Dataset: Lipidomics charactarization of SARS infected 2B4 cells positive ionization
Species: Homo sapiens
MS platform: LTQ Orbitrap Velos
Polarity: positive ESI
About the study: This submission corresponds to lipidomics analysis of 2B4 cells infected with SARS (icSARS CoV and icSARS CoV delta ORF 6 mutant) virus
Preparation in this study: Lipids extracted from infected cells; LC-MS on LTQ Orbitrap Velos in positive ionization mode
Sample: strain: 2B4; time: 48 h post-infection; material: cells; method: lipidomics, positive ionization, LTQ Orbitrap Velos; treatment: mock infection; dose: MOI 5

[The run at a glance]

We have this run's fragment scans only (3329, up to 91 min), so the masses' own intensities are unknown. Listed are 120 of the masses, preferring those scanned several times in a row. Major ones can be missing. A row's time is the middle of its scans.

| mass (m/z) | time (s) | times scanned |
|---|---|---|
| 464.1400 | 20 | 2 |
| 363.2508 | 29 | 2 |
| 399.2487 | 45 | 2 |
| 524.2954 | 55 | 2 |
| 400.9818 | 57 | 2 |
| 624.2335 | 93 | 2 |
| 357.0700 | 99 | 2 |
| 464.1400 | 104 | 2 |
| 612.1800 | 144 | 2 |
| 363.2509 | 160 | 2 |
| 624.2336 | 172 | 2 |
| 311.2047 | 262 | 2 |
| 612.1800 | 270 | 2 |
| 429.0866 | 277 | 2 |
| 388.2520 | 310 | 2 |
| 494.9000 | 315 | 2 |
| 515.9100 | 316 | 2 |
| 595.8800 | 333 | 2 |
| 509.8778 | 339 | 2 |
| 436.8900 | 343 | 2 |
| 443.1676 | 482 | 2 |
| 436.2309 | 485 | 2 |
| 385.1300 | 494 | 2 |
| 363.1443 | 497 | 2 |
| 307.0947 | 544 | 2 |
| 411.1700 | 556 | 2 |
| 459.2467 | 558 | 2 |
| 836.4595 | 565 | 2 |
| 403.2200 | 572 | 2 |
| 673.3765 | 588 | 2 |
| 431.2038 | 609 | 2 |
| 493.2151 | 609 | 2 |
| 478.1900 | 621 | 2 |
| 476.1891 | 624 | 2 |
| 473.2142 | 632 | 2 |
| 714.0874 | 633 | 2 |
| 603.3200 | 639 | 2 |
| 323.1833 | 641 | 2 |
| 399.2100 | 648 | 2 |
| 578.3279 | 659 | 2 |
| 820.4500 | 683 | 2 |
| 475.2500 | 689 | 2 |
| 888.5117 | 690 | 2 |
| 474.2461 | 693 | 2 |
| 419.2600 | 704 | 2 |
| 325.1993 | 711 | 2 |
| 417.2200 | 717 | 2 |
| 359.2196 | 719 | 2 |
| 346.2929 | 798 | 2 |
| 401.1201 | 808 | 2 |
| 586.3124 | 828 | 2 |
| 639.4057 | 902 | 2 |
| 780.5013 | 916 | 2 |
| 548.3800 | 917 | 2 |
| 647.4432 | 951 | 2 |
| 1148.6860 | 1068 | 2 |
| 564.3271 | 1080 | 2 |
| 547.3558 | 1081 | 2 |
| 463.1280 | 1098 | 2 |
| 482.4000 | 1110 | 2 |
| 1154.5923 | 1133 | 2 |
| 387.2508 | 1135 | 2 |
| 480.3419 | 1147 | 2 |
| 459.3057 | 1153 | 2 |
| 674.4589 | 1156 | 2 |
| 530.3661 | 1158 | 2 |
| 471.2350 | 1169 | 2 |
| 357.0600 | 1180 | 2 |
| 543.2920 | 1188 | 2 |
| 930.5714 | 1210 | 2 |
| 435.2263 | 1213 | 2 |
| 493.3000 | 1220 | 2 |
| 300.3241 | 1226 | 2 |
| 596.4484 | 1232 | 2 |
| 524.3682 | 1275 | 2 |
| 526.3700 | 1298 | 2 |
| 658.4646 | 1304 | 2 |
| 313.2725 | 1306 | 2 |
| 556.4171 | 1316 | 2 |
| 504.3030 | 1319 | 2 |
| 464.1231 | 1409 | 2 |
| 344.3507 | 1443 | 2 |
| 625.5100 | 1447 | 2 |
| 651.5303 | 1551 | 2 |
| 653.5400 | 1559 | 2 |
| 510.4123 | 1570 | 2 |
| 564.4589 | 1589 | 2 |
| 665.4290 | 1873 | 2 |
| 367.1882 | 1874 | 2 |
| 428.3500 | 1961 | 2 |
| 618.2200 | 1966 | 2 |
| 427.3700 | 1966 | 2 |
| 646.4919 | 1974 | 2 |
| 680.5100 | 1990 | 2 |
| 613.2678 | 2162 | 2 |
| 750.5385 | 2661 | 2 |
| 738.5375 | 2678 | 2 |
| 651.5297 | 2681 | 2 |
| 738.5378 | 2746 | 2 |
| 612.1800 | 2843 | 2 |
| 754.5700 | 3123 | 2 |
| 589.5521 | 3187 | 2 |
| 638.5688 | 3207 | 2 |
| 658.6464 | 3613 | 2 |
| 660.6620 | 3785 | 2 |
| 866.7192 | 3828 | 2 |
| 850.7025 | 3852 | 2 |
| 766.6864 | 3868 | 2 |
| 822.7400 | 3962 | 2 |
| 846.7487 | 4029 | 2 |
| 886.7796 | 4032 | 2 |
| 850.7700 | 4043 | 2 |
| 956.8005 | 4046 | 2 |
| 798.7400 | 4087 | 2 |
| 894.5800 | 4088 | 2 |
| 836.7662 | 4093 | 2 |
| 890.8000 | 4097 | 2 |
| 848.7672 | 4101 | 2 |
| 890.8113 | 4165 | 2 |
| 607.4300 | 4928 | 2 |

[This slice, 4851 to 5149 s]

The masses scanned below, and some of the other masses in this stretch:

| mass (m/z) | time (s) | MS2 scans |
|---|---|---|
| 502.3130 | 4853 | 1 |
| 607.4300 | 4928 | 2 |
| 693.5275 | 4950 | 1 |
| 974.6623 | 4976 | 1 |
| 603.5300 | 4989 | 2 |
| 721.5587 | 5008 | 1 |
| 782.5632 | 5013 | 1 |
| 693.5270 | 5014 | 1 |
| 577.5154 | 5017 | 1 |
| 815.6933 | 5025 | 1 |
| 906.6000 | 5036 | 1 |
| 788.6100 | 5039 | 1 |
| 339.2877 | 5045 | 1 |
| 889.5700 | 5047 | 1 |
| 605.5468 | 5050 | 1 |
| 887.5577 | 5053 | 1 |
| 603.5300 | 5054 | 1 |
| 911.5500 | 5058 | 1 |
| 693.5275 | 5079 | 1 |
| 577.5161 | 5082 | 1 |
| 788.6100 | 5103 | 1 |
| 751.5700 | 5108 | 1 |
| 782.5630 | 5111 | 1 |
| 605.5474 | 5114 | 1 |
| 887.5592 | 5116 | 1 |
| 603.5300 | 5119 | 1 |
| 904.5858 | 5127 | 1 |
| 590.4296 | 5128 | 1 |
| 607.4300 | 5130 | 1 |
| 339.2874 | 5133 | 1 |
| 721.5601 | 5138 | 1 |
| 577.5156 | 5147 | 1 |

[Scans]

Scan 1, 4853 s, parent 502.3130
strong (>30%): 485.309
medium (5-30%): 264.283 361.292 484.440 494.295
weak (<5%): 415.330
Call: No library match. Candidate ion formulas, none certain: C29H44NO6+ 0.18.

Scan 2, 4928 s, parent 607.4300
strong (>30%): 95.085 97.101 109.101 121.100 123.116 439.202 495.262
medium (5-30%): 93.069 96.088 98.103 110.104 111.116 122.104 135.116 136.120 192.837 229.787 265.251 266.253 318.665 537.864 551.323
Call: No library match. No formula scored well. Low-mass fragments fit 135.116 C10H15+, 123.116 C9H15+, 121.100 C9H13+, 111.116 C8H15+, 109.101 C8H13+, 97.101 C7H13+, 95.085 C7H11+, 93.069 C7H9+.

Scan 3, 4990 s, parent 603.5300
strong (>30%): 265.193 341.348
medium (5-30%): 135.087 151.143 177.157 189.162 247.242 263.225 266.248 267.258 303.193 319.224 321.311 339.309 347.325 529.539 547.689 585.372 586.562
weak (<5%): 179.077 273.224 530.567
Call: Best ion formula, uncertain: C39H71O4+. A better scan would help confirm this.

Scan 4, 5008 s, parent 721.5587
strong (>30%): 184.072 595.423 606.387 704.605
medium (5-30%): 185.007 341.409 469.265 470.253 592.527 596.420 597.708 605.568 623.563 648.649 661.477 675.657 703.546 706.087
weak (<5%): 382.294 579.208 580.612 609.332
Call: Best ion formula, uncertain: C42H78N2O5P+. A better scan would help confirm this.

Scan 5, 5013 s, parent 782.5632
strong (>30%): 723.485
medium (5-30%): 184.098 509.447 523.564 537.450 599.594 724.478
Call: Best ion formula, uncertain: C42H82NNaO8P+.

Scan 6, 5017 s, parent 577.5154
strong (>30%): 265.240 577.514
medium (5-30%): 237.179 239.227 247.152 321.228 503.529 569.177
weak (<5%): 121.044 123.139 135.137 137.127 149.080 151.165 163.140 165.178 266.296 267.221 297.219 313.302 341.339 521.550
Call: Composition C37H69O4+; not identified further. A better scan would help confirm this.

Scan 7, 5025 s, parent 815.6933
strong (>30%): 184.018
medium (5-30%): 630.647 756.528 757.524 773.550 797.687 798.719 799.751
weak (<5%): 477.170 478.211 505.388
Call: Best ion formula, uncertain: C47H96N2O6P+. A better scan would help confirm this.

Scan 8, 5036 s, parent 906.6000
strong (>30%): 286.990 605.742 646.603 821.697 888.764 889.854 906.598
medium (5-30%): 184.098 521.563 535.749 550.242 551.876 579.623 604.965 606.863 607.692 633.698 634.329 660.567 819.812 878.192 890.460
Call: Best ion formula, uncertain: C47H89NO13P+. Another ion of the same compound would help confirm this. Some main peaks are unassigned, so the spectrum may be mixed.

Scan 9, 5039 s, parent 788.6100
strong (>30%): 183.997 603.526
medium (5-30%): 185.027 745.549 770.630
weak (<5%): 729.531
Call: Best ion formula, uncertain: C44H87NO8P+. A better scan would help confirm this. Some main peaks are unassigned, so the spectrum may be mixed.

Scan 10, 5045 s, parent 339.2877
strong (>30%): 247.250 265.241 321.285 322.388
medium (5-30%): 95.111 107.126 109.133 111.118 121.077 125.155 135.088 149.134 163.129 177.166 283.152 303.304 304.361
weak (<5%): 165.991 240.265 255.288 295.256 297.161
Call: Composition C21H39O3+; not identified further. A better scan would help confirm this. Some main peaks are unassigned, so the spectrum may be mixed.

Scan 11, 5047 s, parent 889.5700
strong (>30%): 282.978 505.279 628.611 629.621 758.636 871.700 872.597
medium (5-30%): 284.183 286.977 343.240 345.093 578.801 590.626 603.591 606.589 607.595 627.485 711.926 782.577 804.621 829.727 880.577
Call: Best ion formula, uncertain: C47H86O13P+. Another ion of the same compound would help confirm this.

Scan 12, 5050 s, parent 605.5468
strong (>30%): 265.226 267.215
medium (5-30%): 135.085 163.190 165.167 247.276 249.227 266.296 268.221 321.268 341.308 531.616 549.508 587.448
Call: Best ion formula, uncertain: C39H73O4+. A better scan would help confirm this.

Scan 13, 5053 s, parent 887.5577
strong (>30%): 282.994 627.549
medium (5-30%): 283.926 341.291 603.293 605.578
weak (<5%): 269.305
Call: Tentatively the lipid PI 38:4 (C47H83O13P, [M+H]+). A better scan would help confirm this.
Peak assignments: m/z 603.293 C29H48O11P+ | m/z 627.549 C45H71O+

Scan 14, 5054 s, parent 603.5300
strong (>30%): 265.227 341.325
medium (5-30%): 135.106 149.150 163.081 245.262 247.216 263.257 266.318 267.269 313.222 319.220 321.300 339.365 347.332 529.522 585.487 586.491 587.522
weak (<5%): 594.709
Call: Composition C39H71O4+; not identified further. A better scan would help confirm this. Some main peaks are unassigned, so the spectrum may be mixed.

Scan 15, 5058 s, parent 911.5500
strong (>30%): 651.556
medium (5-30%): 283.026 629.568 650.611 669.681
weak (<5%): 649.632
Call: Tentatively the lipid PI 40:7 (C49H81O13P, [M+H]+). What was isolated is the M+2 isotope of that ion.

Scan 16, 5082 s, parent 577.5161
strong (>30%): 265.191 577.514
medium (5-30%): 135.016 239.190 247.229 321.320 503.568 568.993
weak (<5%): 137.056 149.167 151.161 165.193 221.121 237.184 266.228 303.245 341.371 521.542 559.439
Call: Best ion formula, uncertain: C37H69O4+. A better scan would help confirm this.

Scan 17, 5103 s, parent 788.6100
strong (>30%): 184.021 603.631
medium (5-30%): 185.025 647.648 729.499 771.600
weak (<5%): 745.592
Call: Best ion formula, uncertain: C44H87NO8P+. A better scan would help confirm this.

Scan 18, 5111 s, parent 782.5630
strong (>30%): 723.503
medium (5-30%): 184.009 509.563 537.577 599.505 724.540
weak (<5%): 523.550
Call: Best ion formula, uncertain: C42H82NNaO8P+. A better scan would help confirm this. Some main peaks are unassigned, so the spectrum may be mixed.

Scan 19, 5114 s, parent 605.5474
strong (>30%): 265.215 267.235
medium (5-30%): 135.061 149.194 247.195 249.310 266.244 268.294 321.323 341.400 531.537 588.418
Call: Best ion formula, uncertain: C39H73O4+. A better scan would help confirm this.

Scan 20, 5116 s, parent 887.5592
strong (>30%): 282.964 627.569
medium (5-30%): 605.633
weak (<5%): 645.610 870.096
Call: Tentatively the lipid PI 38:4 (C47H83O13P, [M+H]+). A better scan would help confirm this.
Peak assignments: m/z 627.569 C42H75O3+

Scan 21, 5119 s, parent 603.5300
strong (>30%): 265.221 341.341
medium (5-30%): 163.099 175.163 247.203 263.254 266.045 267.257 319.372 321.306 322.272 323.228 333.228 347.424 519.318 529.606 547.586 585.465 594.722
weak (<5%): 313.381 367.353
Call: Best ion formula, uncertain: C39H71O4+. A better scan would help confirm this.

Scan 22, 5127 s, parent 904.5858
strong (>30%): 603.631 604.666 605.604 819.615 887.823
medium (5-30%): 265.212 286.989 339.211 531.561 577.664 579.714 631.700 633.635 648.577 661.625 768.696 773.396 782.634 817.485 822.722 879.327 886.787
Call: Best ion formula, uncertain: C47H87NO13P+.

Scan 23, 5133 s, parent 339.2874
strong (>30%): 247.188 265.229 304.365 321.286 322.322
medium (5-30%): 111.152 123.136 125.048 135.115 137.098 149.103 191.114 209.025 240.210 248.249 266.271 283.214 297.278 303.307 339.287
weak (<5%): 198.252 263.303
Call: Composition C21H39O3+; not identified further. A better scan would help confirm this. Some main peaks are unassigned, so the spectrum may be mixed.

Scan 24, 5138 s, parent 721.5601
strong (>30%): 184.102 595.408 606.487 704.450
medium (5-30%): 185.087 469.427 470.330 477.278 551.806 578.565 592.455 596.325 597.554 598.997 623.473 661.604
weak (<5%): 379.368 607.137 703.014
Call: Best ion formula, uncertain: C42H78N2O5P+. A better scan would help confirm this.

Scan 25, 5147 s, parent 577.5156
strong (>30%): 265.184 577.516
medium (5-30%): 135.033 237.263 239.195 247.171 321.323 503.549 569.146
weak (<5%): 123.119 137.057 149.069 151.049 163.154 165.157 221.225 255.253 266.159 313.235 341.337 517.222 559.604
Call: Best ion formula, uncertain: C37H69O4+. A better scan would help confirm this.

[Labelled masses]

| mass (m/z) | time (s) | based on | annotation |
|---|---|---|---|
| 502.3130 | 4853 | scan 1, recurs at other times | unknown (perhaps background, or a peak's tail) |
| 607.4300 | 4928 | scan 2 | unknown |
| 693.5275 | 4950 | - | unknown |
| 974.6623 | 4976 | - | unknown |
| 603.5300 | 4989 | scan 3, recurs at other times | tentatively C39H71O4+ (perhaps background, or a peak's tail) |
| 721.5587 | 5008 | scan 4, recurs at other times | tentatively C42H78N2O5P+ (perhaps background, or a peak's tail) |
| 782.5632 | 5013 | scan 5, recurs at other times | tentatively C42H82NNaO8P+ (perhaps background, or a peak's tail) |
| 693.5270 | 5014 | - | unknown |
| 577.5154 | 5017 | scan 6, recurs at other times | probably C37H69O4+ (perhaps background, or a peak's tail) |
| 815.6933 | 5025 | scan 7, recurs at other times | tentatively C47H96N2O6P+ (perhaps background, or a peak's tail) |
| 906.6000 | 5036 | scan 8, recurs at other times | tentatively C47H89NO13P+ (the spectrum may be mixed) (perhaps background, or a peak's tail) |
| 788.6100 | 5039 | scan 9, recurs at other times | tentatively C44H87NO8P+ (the spectrum may be mixed) (perhaps background, or a peak's tail) |
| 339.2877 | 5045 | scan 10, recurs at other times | probably C21H39O3+ (the spectrum may be mixed) (perhaps background, or a peak's tail) |
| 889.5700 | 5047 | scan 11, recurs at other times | tentatively C47H86O13P+ (perhaps background, or a peak's tail) |
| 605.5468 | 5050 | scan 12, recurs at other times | tentatively C39H73O4+ (perhaps background, or a peak's tail) |
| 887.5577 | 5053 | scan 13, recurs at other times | tentatively PI 38:4, C47H83O13P [M+H]+ (perhaps background, or a peak's tail) |
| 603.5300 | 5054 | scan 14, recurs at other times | probably C39H71O4+ (the spectrum may be mixed) (perhaps background, or a peak's tail) |
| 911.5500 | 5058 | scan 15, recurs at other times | perhaps an isotope peak of C49H82O13P+ (perhaps background, or a peak's tail) |
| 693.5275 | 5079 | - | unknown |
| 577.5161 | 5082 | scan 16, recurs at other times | tentatively C37H69O4+ (perhaps background, or a peak's tail) |
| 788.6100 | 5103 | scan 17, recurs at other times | tentatively C44H87NO8P+ (perhaps background, or a peak's tail) |
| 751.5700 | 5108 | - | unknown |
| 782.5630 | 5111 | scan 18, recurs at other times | tentatively C42H82NNaO8P+ (the spectrum may be mixed) (perhaps background, or a peak's tail) |
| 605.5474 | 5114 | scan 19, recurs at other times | tentatively C39H73O4+ (perhaps background, or a peak's tail) |
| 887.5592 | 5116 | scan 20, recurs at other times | tentatively PI 38:4, C47H83O13P [M+H]+ (perhaps background, or a peak's tail) |
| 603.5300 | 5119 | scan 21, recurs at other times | tentatively C39H71O4+ (perhaps background, or a peak's tail) |
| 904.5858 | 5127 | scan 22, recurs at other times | tentatively C47H87NO13P+ (perhaps background, or a peak's tail) |
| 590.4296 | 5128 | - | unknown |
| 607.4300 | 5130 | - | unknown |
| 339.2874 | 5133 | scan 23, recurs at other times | probably C21H39O3+ (the spectrum may be mixed) (perhaps background, or a peak's tail) |
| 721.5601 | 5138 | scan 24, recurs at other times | tentatively C42H78N2O5P+ (perhaps background, or a peak's tail) |
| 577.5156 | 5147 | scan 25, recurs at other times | tentatively C37H69O4+ (perhaps background, or a peak's tail) |